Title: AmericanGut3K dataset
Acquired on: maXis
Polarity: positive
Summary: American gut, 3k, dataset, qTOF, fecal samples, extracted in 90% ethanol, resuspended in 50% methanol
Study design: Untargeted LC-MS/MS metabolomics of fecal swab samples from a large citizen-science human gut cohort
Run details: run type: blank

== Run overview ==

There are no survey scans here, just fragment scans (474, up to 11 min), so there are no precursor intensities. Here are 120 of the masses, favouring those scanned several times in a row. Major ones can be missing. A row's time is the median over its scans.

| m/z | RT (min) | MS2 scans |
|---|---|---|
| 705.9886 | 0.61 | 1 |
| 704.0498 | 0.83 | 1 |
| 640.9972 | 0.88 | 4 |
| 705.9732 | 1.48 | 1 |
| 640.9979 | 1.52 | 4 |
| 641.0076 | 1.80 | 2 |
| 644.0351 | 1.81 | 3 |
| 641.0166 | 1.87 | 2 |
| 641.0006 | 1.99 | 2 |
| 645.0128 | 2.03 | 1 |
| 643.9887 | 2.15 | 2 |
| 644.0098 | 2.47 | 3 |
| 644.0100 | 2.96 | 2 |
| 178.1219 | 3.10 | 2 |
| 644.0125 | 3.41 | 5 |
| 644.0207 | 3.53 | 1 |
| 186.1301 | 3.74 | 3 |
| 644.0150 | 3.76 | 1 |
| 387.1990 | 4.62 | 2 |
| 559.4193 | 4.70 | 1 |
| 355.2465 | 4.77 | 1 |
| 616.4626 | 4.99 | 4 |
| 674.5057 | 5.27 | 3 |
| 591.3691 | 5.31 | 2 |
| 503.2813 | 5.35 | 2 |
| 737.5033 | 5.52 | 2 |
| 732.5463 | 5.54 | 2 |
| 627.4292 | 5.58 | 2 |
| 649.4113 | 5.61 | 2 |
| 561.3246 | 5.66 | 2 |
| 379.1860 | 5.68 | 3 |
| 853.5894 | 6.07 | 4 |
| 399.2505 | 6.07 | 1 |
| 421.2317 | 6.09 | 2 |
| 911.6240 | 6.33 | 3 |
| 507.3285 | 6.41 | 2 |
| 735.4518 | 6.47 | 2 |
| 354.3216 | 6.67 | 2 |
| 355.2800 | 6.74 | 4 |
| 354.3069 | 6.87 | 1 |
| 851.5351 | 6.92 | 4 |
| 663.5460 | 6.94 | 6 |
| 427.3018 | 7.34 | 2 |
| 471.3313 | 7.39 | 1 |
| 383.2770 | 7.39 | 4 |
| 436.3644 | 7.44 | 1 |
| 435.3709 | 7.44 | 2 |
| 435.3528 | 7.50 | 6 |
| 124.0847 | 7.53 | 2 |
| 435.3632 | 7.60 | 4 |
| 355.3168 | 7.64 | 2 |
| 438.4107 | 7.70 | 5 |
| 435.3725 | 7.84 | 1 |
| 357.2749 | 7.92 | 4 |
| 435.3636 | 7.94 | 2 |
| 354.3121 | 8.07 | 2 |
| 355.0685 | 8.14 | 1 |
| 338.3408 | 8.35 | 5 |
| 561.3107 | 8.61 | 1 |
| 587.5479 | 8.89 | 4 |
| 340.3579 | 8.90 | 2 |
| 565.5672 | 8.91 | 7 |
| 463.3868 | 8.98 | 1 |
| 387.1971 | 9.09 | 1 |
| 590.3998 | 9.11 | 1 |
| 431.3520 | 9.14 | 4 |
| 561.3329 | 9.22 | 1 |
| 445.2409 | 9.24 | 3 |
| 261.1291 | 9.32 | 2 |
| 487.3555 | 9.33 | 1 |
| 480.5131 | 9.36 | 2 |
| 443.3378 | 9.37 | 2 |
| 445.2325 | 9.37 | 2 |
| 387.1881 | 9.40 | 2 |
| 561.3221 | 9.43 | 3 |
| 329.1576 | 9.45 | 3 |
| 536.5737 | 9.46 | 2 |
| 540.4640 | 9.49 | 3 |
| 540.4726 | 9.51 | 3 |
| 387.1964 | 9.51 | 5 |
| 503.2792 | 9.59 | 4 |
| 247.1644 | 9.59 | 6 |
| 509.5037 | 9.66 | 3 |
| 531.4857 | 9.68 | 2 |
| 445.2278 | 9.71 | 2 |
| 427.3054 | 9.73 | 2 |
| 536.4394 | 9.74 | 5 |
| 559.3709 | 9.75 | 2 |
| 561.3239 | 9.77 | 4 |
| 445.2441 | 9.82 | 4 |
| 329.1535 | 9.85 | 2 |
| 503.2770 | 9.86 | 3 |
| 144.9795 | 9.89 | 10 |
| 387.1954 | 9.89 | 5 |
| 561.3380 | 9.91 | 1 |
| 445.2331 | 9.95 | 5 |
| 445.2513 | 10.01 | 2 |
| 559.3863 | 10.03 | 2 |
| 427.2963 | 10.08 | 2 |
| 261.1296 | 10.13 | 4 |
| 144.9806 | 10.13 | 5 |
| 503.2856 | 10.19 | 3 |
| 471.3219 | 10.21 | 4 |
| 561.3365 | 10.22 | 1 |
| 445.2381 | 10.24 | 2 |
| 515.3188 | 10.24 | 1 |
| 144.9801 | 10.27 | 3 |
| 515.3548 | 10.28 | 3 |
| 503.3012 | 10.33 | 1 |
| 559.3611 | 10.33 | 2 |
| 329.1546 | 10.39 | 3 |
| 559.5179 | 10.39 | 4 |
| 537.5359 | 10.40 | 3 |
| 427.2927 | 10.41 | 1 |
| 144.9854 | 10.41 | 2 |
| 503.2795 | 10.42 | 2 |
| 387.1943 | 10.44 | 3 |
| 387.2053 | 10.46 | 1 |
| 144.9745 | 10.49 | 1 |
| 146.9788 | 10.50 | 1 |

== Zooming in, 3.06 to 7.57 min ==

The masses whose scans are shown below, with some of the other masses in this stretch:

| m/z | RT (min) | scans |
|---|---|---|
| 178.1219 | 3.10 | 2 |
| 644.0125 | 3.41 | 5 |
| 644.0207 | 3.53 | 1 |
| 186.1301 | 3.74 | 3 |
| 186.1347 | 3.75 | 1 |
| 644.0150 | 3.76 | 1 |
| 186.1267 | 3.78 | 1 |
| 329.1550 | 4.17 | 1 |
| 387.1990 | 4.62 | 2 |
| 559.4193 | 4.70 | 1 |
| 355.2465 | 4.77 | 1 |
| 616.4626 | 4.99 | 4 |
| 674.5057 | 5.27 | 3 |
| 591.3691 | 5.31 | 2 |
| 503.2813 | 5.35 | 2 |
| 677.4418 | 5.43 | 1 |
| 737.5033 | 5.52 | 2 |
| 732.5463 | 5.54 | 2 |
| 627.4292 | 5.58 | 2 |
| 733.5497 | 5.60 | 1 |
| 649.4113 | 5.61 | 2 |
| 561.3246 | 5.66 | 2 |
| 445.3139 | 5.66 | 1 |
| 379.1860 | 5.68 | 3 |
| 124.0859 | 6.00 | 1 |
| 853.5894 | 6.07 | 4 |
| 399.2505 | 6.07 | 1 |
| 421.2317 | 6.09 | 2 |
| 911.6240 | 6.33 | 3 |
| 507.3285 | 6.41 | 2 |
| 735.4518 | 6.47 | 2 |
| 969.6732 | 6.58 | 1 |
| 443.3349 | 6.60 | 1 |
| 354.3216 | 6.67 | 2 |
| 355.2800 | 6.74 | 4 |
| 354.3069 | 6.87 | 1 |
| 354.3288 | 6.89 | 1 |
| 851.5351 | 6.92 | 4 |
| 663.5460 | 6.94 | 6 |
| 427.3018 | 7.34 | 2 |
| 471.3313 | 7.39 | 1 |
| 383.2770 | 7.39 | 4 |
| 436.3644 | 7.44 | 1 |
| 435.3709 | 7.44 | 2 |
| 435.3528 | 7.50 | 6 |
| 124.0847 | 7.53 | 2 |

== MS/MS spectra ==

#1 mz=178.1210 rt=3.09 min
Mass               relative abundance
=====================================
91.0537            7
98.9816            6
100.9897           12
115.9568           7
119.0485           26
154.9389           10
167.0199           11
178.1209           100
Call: Tentative composition C9H17NNaO+. A better scan would help confirm this.

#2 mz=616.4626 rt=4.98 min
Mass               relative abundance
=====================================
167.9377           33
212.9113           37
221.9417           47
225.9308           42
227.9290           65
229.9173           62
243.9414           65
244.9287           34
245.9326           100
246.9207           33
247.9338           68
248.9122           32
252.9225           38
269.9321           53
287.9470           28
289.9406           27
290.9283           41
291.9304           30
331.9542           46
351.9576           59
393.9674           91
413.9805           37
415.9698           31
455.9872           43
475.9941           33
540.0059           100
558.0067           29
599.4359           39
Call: Tentative composition C30H66NO11+. A better scan would help confirm this. Some main peaks are unassigned, so the spectrum may be mixed.

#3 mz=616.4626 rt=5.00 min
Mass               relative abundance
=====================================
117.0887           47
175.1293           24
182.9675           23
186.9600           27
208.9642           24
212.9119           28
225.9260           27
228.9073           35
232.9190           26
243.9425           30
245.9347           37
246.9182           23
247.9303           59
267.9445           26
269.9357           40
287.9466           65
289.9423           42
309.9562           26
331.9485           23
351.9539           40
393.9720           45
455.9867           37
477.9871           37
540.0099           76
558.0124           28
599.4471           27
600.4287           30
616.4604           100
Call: Tentative composition C30H66NO11+. A better scan would help confirm this. Some main peaks are unassigned, so the spectrum may be mixed.

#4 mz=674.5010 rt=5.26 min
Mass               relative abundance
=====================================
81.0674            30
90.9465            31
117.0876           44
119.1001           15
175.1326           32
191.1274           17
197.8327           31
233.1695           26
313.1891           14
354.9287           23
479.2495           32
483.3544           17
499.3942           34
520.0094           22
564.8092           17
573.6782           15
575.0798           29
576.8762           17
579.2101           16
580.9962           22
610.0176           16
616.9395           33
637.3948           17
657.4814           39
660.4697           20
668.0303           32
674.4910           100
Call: Tentative composition C33H72NO12+. A better scan would help confirm this. Some main peaks are unassigned, so the spectrum may be mixed.

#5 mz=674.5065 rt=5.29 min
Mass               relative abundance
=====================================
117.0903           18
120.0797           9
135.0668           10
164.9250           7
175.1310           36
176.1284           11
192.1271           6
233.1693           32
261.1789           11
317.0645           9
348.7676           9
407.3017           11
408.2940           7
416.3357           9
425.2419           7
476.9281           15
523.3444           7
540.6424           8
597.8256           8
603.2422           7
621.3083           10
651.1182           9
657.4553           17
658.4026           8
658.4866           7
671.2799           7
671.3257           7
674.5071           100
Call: Composition C33H72NO12+; not identified further. A better scan would help confirm this.

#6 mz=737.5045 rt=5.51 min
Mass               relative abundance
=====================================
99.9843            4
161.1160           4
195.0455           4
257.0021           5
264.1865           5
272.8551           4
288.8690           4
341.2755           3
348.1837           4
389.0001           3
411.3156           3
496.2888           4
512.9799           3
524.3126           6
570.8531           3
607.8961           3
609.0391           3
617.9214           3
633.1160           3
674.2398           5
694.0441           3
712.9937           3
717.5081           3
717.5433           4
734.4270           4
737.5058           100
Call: Tentative composition C36H74NaO13+. Another ion of the same compound would help confirm this.

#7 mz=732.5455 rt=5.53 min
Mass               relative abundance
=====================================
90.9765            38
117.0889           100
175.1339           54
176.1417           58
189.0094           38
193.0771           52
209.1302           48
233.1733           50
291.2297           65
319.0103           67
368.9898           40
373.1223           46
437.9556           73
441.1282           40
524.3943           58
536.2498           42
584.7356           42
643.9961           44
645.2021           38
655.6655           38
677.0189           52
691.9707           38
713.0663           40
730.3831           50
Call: Tentative composition C36H78NO13+. A better scan would help confirm this. Some main peaks are unassigned, so the spectrum may be mixed.

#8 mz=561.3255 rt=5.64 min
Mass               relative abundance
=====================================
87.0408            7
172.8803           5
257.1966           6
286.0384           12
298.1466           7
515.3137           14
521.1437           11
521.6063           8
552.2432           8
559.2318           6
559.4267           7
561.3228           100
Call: Composition C26H50NaO11+; not identified further. A better scan would help confirm this.

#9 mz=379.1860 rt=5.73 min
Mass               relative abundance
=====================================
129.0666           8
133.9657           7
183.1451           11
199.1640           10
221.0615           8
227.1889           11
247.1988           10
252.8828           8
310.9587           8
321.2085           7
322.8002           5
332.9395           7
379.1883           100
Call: Tentative composition C22H28NaO4+. A better scan would help confirm this.

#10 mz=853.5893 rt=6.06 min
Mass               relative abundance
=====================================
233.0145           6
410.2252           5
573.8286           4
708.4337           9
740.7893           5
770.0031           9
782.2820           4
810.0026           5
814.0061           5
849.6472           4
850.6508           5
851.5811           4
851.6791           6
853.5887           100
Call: Tentative composition C42H86NaO15+. Another ion of the same compound would help confirm this.

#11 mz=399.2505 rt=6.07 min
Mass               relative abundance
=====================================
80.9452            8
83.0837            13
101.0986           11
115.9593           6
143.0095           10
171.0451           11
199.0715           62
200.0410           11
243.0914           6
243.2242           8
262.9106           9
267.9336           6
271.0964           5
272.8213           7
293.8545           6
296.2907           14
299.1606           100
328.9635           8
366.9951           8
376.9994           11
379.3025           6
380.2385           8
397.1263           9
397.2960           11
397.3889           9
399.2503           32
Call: [M+H]+ of C18H39O7P; best candidate, uncertain: Tri(butoxyethyl)phosphate, CCCCOCCOP(=O)(OCCOCCCC)OCCOCCCC. Class: Organic phosphoric acids and derivatives.
Candidates for C18H39O7P [M+H]+, with the chance of each:
  Tri(butoxyethyl)phosphate, CCCCOCCOP(=O)(OCCOCCCC)OCCOCCCC, p=71%
  tris[1-(2-methylpropoxy)ethyl] phosphate, CC(C)COC(C)OP(=O)(OC(C)OCC(C)C)OC(C)OCC(C)C, p=6%
  other, p=23%
Peak assignments:
  143.0095 C2H8O5P+
  199.0715 C6H16O5P+
  299.1606 C12H28O6P+ loss of C6H12O
  399.2503 precursor

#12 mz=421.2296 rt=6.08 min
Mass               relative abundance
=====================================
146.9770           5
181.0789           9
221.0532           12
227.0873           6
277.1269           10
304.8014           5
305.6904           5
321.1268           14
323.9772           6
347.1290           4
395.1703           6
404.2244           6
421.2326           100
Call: Comes out with scan 11, and the two masses fit one molecule, C18H39O7P, as [M+H]+ there and [M+Na]+ here. So this ion is probably C18H39NaO7P+.

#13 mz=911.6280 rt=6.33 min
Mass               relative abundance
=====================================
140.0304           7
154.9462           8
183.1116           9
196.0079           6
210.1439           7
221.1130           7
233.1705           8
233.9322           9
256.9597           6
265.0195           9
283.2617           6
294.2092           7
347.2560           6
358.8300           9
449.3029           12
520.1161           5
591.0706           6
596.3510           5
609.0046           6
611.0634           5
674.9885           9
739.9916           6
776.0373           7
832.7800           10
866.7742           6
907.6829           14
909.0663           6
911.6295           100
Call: Composition C45H92NaO16+; not identified further. Another ion of the same compound would help confirm this.

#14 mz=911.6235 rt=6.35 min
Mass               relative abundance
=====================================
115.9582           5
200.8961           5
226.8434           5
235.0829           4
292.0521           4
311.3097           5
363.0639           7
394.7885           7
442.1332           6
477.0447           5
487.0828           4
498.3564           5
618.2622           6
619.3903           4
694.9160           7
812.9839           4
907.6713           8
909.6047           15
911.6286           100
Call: Tentative composition C45H92NaO16+. Another ion of the same compound would help confirm this.

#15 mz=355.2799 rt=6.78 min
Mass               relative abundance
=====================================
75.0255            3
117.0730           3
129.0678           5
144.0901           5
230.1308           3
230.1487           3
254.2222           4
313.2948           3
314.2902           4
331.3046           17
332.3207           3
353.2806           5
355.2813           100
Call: Tentative composition C19H40NaO4+. Another ion of the same compound would help confirm this.

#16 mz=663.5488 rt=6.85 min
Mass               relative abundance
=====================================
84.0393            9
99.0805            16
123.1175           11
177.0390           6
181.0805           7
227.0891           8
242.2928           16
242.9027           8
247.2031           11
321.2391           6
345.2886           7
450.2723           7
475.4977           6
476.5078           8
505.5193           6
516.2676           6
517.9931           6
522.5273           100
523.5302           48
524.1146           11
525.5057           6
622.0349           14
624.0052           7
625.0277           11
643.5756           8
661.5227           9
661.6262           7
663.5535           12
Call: Mass differences fit C2H8NO4P to 522.5273. Small ions: 123.1175 C9H15+, 99.0805 C6H11O+.

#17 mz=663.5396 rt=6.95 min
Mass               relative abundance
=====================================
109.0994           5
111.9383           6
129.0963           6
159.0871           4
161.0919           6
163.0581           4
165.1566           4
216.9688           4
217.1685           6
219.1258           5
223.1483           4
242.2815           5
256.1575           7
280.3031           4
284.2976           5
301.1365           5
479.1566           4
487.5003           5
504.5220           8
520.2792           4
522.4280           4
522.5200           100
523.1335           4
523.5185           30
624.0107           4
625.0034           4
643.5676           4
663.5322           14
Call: Probably PE-Cer 34:0;O2, C36H75N2O6P, as [M+H]+. A better scan would help confirm this.
Peak assignments:
  161.0919 C6H13N2O3+
  217.1685 C14H21N2+
  522.5200 C34H68NO2+ loss of C2H8NO4P
  523.5185 C33H67N2O2+ loss of C3H9O4P

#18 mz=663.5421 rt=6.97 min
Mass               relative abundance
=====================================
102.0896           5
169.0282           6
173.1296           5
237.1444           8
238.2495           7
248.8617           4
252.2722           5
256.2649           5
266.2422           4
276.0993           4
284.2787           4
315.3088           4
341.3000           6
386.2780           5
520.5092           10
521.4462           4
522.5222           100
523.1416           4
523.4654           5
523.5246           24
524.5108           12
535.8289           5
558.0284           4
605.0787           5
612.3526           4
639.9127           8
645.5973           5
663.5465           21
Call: Probably PE-Cer 34:0;O2, C36H75N2O6P, as [M+H]+.
Peak assignments:
  520.5092 C34H66NO2+
  522.5222 C34H68NO2+ loss of C2H8NO4P
  663.5465 precursor

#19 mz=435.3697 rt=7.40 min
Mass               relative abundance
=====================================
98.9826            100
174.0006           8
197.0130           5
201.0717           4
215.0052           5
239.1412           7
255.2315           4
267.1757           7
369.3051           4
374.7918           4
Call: Tentative composition C24H51O6+. A better scan would help confirm this. Some main peaks are unassigned, so the spectrum may be mixed.

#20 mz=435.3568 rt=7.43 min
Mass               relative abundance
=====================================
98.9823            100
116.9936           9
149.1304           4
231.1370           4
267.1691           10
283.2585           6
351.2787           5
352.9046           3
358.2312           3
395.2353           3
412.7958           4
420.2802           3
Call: Tentative composition C24H52O4P+. A better scan would help confirm this. Some main peaks are unassigned, so the spectrum may be mixed.

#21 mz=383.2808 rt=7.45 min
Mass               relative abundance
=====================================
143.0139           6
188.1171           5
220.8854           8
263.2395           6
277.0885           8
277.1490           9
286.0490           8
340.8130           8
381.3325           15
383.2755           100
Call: Tentative composition C22H39O5+. A better scan would help confirm this.

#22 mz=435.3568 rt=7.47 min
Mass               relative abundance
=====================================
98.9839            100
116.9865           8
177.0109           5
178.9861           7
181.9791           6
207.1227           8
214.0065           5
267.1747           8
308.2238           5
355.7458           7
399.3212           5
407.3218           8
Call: Tentatively Tris(2-ethylhexyl)phosphate, CCCCC(CC)COP(=O)(OCC(CC)CCCC)OCC(CC)CCCC or a related isomer (C24H51O4P, [M+H]+). Class: Organic phosphoric acids and derivatives. A better scan would help confirm this.
Candidates for C24H51O4P [M+H]+, with the chance of each:
  Tris(2-ethylhexyl)phosphate, CCCCC(CC)COP(=O)(OCC(CC)CCCC)OCC(CC)CCCC, p=35%
  other, p=65%
Peak assignments:
  98.9839 H4O4P+

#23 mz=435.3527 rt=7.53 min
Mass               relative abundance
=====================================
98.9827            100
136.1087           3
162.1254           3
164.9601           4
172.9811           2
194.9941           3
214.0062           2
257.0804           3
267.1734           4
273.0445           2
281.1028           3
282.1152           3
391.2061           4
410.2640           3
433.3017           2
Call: Tentative composition C24H48N2NaO3+. A better scan would help confirm this.

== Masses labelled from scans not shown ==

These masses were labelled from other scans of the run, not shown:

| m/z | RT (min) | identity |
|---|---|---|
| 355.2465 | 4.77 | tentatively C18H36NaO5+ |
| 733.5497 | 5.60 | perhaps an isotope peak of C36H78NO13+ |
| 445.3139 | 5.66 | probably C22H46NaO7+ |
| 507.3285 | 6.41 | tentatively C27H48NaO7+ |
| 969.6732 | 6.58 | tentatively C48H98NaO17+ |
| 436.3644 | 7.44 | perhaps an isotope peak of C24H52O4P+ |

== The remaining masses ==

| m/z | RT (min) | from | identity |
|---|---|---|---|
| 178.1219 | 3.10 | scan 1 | tentatively C9H17NNaO+ |
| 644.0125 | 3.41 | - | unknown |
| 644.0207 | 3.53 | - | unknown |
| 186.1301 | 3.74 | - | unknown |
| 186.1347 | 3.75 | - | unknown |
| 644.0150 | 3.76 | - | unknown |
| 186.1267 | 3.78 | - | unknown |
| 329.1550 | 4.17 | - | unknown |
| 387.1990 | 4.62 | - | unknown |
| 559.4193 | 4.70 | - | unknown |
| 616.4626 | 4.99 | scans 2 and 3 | tentatively C30H66NO11+ (the spectrum may be mixed) |
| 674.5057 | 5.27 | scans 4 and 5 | tentatively C33H72NO12+ (the spectrum may be mixed) |
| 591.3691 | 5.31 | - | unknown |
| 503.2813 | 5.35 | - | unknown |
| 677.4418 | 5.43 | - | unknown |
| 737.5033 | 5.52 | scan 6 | tentatively C36H74NaO13+ |
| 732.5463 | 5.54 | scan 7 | tentatively C36H78NO13+ (the spectrum may be mixed) |
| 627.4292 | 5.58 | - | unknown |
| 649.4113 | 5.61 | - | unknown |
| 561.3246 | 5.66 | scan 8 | probably C26H50NaO11+ |
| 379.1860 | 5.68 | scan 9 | tentatively C22H28NaO4+ |
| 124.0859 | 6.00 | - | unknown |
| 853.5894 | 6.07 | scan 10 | tentatively C42H86NaO15+ |
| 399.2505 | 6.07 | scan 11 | tentatively Tri(butoxyethyl)phosphate, C18H39O7P [M+H]+, usually a lab contaminant |
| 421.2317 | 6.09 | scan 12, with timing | probably [M+Na]+ of the molecule that gives 399.2505 (tentatively Tri(butoxyethyl)phosphate), usually a lab contaminant |
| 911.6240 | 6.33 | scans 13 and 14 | probably C45H92NaO16+ |
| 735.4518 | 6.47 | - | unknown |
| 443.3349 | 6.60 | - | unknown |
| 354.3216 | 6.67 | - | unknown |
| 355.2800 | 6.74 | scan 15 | tentatively C19H40NaO4+ |
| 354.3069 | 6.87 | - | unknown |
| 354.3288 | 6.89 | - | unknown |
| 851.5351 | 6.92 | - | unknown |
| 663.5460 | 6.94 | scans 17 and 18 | likely PE-Cer 34:0;O2, C36H75N2O6P [M+H]+ |
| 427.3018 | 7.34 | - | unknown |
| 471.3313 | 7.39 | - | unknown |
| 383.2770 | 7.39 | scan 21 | tentatively C22H39O5+ |
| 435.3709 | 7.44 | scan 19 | tentatively C24H51O6+ (the spectrum may be mixed) |
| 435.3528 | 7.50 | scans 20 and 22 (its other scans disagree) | tentatively Tris(2-ethylhexyl)phosphate or an isomer, C24H51O4P [M+H]+, usually a lab contaminant |
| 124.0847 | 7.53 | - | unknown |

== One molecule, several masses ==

- At 6.07 min, 2 masses probably come from one molecule, tentatively Tri(butoxyethyl)phosphate (C18H39O7P), usually a lab contaminant: 399.2505 [M+H]+ and 421.2317 [M+Na]+.